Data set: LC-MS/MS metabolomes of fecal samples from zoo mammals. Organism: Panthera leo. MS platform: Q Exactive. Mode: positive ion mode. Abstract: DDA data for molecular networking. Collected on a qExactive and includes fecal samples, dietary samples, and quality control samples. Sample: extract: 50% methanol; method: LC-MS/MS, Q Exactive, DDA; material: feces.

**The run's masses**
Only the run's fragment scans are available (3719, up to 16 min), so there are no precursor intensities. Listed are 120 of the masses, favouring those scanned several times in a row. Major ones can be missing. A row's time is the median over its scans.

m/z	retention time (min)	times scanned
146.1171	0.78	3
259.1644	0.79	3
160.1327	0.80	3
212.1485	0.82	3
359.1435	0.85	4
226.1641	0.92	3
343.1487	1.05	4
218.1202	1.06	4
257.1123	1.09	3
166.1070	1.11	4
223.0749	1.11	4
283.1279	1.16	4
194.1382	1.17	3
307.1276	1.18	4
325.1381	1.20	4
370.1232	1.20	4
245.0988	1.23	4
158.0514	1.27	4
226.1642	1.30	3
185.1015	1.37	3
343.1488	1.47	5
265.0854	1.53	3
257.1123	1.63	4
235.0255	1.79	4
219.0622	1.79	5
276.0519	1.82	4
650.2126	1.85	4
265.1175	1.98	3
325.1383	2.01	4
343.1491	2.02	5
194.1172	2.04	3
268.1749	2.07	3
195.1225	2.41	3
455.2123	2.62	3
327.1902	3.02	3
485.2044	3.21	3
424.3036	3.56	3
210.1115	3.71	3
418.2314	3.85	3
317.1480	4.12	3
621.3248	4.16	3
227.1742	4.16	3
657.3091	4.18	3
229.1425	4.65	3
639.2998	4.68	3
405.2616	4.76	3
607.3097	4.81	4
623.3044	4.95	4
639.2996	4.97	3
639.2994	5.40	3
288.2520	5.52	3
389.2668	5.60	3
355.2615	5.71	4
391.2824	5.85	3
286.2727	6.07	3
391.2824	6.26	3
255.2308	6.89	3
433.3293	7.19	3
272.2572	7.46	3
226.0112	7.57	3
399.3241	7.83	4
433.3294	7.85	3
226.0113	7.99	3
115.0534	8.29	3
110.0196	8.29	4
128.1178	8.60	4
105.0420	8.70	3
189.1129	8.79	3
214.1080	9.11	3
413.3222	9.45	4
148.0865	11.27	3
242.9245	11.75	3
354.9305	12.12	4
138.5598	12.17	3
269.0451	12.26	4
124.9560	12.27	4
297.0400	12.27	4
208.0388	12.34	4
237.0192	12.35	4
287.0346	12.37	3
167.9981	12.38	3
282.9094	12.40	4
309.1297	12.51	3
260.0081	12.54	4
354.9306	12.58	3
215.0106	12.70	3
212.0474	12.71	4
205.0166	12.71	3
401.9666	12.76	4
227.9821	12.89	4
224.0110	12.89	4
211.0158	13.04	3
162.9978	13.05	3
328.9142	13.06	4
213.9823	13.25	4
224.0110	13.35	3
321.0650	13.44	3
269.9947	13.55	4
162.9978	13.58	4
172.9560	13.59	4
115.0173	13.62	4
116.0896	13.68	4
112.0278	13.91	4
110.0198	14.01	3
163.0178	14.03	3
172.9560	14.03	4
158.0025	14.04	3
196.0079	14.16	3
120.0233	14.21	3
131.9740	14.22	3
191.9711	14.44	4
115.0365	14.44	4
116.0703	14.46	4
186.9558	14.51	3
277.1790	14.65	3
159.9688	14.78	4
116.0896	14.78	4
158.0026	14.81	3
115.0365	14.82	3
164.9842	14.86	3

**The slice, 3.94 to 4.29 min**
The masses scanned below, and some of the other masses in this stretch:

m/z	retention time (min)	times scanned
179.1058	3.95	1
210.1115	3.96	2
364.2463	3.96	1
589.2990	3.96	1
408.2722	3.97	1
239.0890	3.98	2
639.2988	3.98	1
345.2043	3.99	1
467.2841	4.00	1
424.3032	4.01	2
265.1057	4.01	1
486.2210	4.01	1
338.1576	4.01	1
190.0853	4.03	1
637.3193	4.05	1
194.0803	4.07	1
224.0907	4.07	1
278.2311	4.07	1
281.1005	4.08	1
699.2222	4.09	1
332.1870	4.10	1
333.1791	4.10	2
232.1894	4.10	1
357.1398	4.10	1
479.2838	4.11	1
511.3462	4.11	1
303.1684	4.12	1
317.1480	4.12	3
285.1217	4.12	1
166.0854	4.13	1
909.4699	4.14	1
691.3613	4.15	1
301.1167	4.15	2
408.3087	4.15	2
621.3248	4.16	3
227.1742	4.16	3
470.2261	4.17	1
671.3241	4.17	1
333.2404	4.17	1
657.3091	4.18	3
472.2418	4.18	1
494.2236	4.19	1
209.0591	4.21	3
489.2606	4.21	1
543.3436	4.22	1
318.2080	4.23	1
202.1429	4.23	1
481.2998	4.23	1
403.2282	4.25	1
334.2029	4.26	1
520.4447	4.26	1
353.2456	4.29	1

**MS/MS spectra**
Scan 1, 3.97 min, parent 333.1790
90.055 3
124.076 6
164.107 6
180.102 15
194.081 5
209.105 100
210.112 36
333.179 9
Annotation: Ranked ion formulas (unconfirmed): C18H25N2O4+ 0.86. If right, neutral C18H24N2O4, [M+H]+. Under C18H25N2O4+: assigned product ions: 210.112 C11H16NO3+, 194.081 C10H12NO3+, 180.102 C10H14NO2+, 164.107 C10H14NO+, 124.076 C7H10NO+.

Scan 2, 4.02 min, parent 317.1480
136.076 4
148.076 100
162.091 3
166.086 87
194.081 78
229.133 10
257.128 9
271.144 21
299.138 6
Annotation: Ion formula C17H21N2O4+; adduct and structure open.
Annotated peaks:
  136.076: C8H10NO+
  148.076: C9H10NO+
  166.086: C9H12NO2+
  194.081: C10H12NO3+
  229.133: C14H17N2O+ loss of C3H4O3
  257.128: C15H17N2O2+ loss of C2H4O2
  271.144: C16H19N2O2+ loss of CH2O2
  299.138: C17H19N2O3+ loss of H2O

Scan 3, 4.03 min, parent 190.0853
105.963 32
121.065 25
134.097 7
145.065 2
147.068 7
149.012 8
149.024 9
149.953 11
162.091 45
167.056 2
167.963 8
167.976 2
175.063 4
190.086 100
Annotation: Ion C11H12NO2+, likely [M+H]+ of C11H11NO2; structure open.
Annotated peaks:
  121.065: C8H9O+ loss of C3H3NO
  134.097: C9H12N+ loss of C2O2
  145.065: C10H9O+ loss of CH3NO
  147.068: C9H9NO+•
  162.091: C10H12NO+ loss of CO
  190.086: C11H12NO2+ (precursor)

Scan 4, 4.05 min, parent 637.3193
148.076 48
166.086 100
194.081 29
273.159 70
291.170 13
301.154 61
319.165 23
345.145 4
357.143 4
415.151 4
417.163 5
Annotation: Tentative composition C34H45N4O8+.
Annotated peaks:
  148.076: C9H10NO+
  166.086: C9H12NO2+
  194.081: C10H12NO3+
  273.159: C16H21N2O2+
  291.170: C16H23N2O3+
  301.154: C17H21N2O3+
  319.165: C17H23N2O4+
  357.143: C19H21N2O5+

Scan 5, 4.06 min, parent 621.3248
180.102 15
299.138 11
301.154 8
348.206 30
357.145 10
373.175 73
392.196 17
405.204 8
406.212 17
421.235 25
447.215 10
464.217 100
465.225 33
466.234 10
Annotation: Tentative composition C34H45N4O7+.
Annotated peaks:
  180.102: C10H14NO2+
  299.138: C17H19N2O3+
  301.154: C17H21N2O3+
  348.206: C22H26N3O+
  357.145: C19H21N2O5+
  373.175: C20H25N2O5+
  392.196: C23H26N3O3+
  406.212: C24H28N3O3+
  421.235: C25H31N3O3+•
  464.217: C26H30N3O5+
  465.225: C26H31N3O5+•
  466.234: C26H32N3O5+

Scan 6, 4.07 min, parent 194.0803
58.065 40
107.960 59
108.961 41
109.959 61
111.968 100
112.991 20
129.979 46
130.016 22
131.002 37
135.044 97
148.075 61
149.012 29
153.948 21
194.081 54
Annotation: Ion formula C10H12NO3+; adduct and structure open.

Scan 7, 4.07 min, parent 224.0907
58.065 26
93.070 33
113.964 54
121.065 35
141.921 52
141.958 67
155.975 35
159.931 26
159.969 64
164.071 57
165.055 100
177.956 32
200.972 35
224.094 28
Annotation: Tentative composition C11H14NO4+.

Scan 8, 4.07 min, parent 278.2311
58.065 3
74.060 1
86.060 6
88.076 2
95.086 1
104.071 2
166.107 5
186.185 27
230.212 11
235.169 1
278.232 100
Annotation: Ion formula C14H32NO4+; adduct and structure open. Class: Organonitrogen compounds.
Annotated peaks:
  58.065: C3H8N+
  74.060: C3H8NO+
  86.060: C4H8NO+
  88.076: C4H10NO+
  95.086: C7H11+
  104.071: C4H10NO2+
  166.107: C6H16NO4+
  186.185: C11H24NO+ loss of C3H8O3
  230.212: C13H28NO2+ loss of CH4O2
  278.232: C14H32NO4+ (precursor)

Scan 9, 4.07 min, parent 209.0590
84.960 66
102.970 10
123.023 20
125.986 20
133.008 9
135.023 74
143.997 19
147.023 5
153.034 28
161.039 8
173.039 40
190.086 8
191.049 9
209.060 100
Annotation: Ion formula C14H9O2+; adduct and structure open. May be an in-source fragment.

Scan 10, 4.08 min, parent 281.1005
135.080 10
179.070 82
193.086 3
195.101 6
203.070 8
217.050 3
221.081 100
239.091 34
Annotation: Ion C14H17O6+, likely [M+H]+ of C14H16O6; structure open.
Annotated peaks:
  135.080: C9H11O+
  179.070: C10H11O3+
  195.101: C11H15O3+ loss of C3H2O3
  203.070: C12H11O3+ loss of C2H6O3
  221.081: C12H13O4+ loss of C2H4O2
  239.091: C12H15O5+ loss of C2H2O

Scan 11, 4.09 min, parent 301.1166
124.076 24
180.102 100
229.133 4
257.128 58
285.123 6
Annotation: Tentative composition C16H17N2O4+.
Annotated peaks:
  124.076: C7H10NO+
  180.102: C10H14NO2+
  257.128: C15H17N2O2+ loss of CO2

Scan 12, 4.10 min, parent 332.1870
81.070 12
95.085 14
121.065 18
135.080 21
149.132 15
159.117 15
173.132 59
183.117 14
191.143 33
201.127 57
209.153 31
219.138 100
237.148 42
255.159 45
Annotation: Ion formula C16H30NO4S+; adduct and structure open.
Annotated peaks:
  81.070: C6H9+
  95.085: C7H11+
  121.065: C8H9O+
  135.080: C9H11O+
  149.132: C11H17+
  159.117: C12H15+
  173.132: C13H17+
  183.117: C14H15+
  191.143: C13H19O+
  201.127: C14H17O+
  209.153: C13H21O2+
  219.138: C14H19O2+
  237.148: C14H21O3+
  255.159: C14H23O4+ loss of C2H7NS

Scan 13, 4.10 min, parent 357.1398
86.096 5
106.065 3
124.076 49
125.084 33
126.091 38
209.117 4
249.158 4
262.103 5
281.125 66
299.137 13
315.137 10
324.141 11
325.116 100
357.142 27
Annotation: Ion C17H22N2NaO5+, likely [M+Na]+ of C17H22N2O5; structure open. A better scan would help confirm this.
Annotated peaks:
  86.096: C5H12N+
  124.076: C7H10NO+
  126.091: C7H12NO+
  281.125: C15H18N2NaO2+ loss of C2H4O3
  299.137: C15H20N2NaO3+ loss of C2H2O2
  325.116: C16H18N2NaO4+ loss of CH4O
  357.142: C17H22N2NaO5+ (precursor)

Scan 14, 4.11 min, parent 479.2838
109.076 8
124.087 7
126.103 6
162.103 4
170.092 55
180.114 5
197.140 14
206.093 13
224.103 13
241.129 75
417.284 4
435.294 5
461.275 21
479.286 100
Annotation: Tentative composition C24H39N4O6+.
Annotated peaks:
  109.076: C6H9N2+
  124.087: C6H10N3+
  126.103: C6H12N3+
  162.103: C9H12N3+
  170.092: C7H12N3O2+
  180.114: C9H14N3O+
  197.140: C9H17N4O+
  206.093: C10H12N3O2+
  224.103: C10H14N3O3+
  241.129: C10H17N4O3+
  417.284: C23H37N4O3+ loss of CH2O3
  461.275: C24H37N4O5+ loss of H2O
  479.286: C24H39N4O6+ (precursor)

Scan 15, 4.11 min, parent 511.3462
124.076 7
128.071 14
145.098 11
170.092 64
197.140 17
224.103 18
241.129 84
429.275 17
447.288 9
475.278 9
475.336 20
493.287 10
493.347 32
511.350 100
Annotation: By mass alone: 170.092 C7H12N3O2+, 145.098 C6H13N2O2+, 128.071 C6H10NO2+, 124.076 C7H10NO+.

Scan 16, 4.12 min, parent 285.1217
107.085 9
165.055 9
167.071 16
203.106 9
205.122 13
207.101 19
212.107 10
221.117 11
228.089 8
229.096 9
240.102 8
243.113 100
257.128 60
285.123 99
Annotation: Tentative composition C16H17N2O3+. Another ion of the same compound would help confirm this.
Annotated peaks:
  107.085: C8H11+
  165.055: C9H9O3+
  167.071: C9H11O3+
  203.106: C13H15O2+ loss of C3H2N2O
  207.101: C12H15O3+ loss of C4H2N2
  212.107: C14H14NO+ loss of C2H3NO2
  229.096: C13H13N2O2+ loss of C3H4O
  240.102: C15H14NO2+ loss of CH3NO
  243.113: C14H15N2O2+ loss of C2H2O
  257.128: C15H17N2O2+ loss of CO
  285.123: C16H17N2O3+ (precursor)

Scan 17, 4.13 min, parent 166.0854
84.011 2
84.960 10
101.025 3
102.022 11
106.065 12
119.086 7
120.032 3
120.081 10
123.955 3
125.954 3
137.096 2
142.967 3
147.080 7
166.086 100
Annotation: Ion C9H12NO2+, likely [M+H]+ of C9H11NO2; structure open.

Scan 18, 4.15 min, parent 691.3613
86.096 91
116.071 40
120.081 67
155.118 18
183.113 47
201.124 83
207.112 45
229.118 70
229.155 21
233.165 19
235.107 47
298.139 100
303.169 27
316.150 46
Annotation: Ion C33H51N6O10+, likely [M+H]+ of C33H50N6O10; structure open. Class: Polypeptides.
Annotated peaks:
  86.096: C5H12N+
  116.071: C5H10NO2+
  120.081: C8H10N+
  155.118: C8H15N2O+
  183.113: C9H15N2O2+
  201.124: C9H17N2O3+
  207.112: C11H15N2O2+
  229.118: C10H17N2O4+
  229.155: C11H21N2O3+
  233.165: C14H21N2O+
  235.107: C12H15N2O3+
  298.139: C13H20N3O5+
  303.169: C17H23N2O3+
  316.150: C13H22N3O6+

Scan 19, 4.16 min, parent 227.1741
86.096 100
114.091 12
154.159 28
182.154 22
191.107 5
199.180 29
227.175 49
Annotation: Ion C12H23N2O2+, likely [M+H]+ of C12H22N2O2; structure open. Class: Carboxylic acids and derivatives.
Annotated peaks:
  86.096: C5H12N+
  114.091: C6H12NO+
  154.159: C10H20N+ loss of C2H3NO2
  182.154: C11H20NO+ loss of CH3NO
  199.180: C11H23N2O+ loss of CO
  227.175: C12H23N2O2+ (precursor)
Chance of each structure for C12H22N2O2 [M+H]+:
  0.51 Cyclo(L-leucyl-leucyl), CC(C)CC1NC(=O)C(CC(C)C)NC1=O
  0.04 Cyclo-(Leu-Ile), CCC(C)C1N=C(O)C(CC(C)C)N=C1O
  0.45 other

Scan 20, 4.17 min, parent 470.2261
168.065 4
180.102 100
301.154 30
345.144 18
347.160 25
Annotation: Tentative composition C25H32N3O6+. Another ion of the same compound would help confirm this.
Annotated peaks:
  168.065: C8H10NO3+
  180.102: C10H14NO2+
  301.154: C17H21N2O3+
  345.144: C18H21N2O5+
  347.160: C18H23N2O5+

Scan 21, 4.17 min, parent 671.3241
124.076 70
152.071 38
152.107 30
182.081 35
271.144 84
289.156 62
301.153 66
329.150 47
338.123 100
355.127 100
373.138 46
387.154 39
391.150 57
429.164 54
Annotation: By mass alone: 152.107 C9H14NO+, 152.071 C8H10NO2+, 124.076 C7H10NO+.

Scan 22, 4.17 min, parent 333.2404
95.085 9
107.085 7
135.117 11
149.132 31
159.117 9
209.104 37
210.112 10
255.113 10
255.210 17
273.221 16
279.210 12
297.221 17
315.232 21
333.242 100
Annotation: Ion formula C21H33O3+; adduct and structure open.
Annotated peaks:
  95.085: C7H11+
  107.085: C8H11+
  135.117: C10H15+
  149.132: C11H17+
  159.117: C12H15+
  255.210: C19H27+ loss of C2H6O3
  273.221: C19H29O+ loss of C2H4O2
  279.210: C21H27+ loss of 3 H2O
  297.221: C21H29O+ loss of 2 H2O
  315.232: C21H31O2+ loss of H2O
  333.242: C21H33O3+ (precursor)
Chance of each structure for C21H32O3 [M+H]+:
  0.25 Alfaxalone, CC(=O)C1CCC2C3CCC4CC(O)CCC4(C)C3C(=O)CC12C
  0.13 CC(=O)C12OC1CC1C3CCC4CC(O)CCC4(C)C3CCC12C
  0.06 CC(=O)C1CC2C3CCC4CC(O)CCC4(C)C3CCC2(C)C1=O
  0.56 other

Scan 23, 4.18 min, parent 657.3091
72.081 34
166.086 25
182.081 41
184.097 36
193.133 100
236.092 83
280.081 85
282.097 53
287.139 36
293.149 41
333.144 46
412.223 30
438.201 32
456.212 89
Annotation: By mass alone: 72.081 C4H10N+.

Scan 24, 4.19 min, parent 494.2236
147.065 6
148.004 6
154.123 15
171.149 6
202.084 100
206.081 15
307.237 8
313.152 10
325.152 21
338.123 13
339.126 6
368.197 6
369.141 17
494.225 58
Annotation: By mass alone: 171.149 C9H19N2O+, 154.123 C9H16NO+, 147.065 C6H11O4+.

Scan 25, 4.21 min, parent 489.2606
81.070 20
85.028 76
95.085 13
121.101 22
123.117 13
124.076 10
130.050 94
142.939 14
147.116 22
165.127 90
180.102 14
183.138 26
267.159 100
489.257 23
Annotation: Ranked ion formulas (unconfirmed): C23H41N2O7S+ 0.59. Under C23H41N2O7S+: peaks explained: 267.159 C15H23O4+, 183.138 C11H19O2+, 180.102 C10H14NO2+, 165.127 C11H17O+, 147.116 C11H15+, 130.050 C5H8NO3+, 124.076 C7H10NO+, 123.117 C9H15+, 121.101 C9H13+, 95.085 C7H11+, 85.028 C4H5O2+, 81.070 C6H9+.

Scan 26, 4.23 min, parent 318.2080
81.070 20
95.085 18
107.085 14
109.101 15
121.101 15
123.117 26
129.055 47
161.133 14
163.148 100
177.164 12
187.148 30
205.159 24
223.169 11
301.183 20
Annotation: Ion C16H32NO3S+, likely [M+NH4]+ of C16H28O3S; structure open.
Annotated peaks:
  81.070: C6H9+
  95.085: C7H11+
  107.085: C8H11+
  109.101: C8H13+
  121.101: C9H13+
  123.117: C9H15+
  129.055: C6H9O3+
  161.133: C12H17+
  163.148: C12H19+
  177.164: C13H21+
  187.148: C14H19+
  205.159: C14H21O+
  223.169: C14H23O2+
  301.183: C16H29O3S+ loss of NH3

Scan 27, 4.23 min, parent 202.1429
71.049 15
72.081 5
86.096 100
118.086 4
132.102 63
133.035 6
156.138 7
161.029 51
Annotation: Ion C10H20NO3+, likely [M+H]+ of C10H19NO3; structure open. Class: Carboxylic acids and derivatives.
Annotated peaks:
  71.049: C4H7O+
  72.081: C4H10N+
  86.096: C5H12N+
  132.102: C6H14NO2+ loss of C4H6O
  156.138: C9H18NO+ loss of CH2O2

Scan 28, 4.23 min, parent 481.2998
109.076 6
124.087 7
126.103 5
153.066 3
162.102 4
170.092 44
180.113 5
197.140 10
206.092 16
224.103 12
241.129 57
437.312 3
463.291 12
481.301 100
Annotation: Ion C24H41N4O6+, likely [M+H]+ of C24H40N4O6; structure open. Class: Peptidomimetics.
Annotated peaks:
  109.076: C6H9N2+
  124.087: C6H10N3+
  126.103: C6H12N3+
  153.066: C7H9N2O2+
  162.102: C9H12N3+
  170.092: C7H12N3O2+
  180.113: C9H14N3O+
  197.140: C9H17N4O+
  206.092: C10H12N3O2+
  224.103: C10H14N3O3+
  241.129: C10H17N4O3+
  437.312: C23H41N4O4+ loss of CO2
  463.291: C24H39N4O5+ loss of H2O
  481.301: C24H41N4O6+ (precursor)
Chance of each structure for C24H40N4O6 [M+H]+:
  0.25 Cn1cncc1CC(NC(=O)CCNC(=O)CCCCCCCCCCCCC(=O)O)C(=O)O (in silico)
  0.75 other

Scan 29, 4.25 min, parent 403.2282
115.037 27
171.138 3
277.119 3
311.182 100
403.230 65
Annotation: No confident match or formula.

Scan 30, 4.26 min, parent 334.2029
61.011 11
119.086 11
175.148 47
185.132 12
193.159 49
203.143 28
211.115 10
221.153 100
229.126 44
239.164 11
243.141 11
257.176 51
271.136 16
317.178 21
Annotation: Ion C16H32NO4S+, likely [M+NH4]+ of C16H28O4S; structure open.
Annotated peaks:
  61.011: C2H5S+
  119.086: C9H11+
  175.148: C13H19+
  185.132: C14H17+
  193.159: C13H21O+
  203.143: C14H19O+
  221.153: C14H21O2+
  229.126: C12H21O2S+
  239.164: C14H23O3+
  243.141: C13H23O2S+ loss of C3H9NO2
  271.136: C14H23O3S+
  317.178: C16H29O4S+ loss of NH3

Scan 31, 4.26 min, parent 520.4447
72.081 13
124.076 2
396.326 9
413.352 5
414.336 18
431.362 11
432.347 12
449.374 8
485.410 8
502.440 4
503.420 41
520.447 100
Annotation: Ion formula C31H58N3O3+; adduct and structure open. Class: Steroids and steroid derivatives.
Annotated peaks:
  72.081: C4H10N+
  124.076: C7H10NO+
  431.362: C27H47N2O2+ loss of C4H11NO
  432.347: C27H46NO3+ loss of C4H12N2
  449.374: C27H49N2O3+ loss of C4H9N
  485.410: C31H53N2O2+ loss of H2O + NH3
  503.420: C31H55N2O3+ loss of NH3
  520.447: C31H58N3O3+ (precursor)

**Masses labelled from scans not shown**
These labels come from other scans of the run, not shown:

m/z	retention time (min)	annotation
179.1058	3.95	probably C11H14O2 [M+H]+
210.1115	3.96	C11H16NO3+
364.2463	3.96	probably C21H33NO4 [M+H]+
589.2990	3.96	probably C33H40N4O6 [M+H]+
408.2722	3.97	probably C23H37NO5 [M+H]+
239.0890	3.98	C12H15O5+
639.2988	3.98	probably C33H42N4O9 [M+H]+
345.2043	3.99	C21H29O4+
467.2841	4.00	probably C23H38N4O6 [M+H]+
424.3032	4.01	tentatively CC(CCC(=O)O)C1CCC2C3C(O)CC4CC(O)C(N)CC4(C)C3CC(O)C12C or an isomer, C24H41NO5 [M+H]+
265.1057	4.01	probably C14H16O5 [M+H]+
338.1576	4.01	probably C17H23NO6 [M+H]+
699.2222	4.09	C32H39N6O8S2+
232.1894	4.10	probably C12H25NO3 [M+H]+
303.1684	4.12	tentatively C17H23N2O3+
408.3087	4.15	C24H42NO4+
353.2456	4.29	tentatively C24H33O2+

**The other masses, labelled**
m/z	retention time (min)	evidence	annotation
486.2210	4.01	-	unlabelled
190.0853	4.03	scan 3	probably C11H11NO2 [M+H]+
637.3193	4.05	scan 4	tentatively C34H45N4O8+
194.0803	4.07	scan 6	probably C10H12NO3+
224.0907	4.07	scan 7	tentatively C11H14NO4+
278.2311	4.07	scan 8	C14H32NO4+
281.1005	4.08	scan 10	probably C14H16O6 [M+H]+
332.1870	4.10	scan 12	C16H30NO4S+
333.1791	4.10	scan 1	unlabelled
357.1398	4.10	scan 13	probably C17H22N2O5 [M+Na]+
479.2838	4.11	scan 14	tentatively C24H39N4O6+
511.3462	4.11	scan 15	unlabelled
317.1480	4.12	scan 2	C17H21N2O4+
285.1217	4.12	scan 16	tentatively C16H17N2O3+
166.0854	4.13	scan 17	probably C9H11NO2 [M+H]+
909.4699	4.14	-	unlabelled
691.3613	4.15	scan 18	probably C33H50N6O10 [M+H]+
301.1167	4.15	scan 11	tentatively C16H17N2O4+
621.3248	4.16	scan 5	tentatively C34H45N4O7+
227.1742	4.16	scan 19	probably C12H22N2O2 [M+H]+
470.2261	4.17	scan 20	tentatively C25H32N3O6+
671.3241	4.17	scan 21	unlabelled
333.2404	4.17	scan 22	C21H33O3+
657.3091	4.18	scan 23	unlabelled
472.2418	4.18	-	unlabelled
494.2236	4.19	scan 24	unlabelled
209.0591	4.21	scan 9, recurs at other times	probably C14H9O2+ (perhaps background, or a peak's tail)
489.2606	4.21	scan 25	unlabelled
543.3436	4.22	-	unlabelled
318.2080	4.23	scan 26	probably C16H28O3S [M+NH4]+
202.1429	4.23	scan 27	probably C10H19NO3 [M+H]+
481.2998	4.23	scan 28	probably C24H40N4O6 [M+H]+
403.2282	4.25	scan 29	unlabelled
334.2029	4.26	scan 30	probably C16H28O4S [M+NH4]+
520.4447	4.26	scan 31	C31H58N3O3+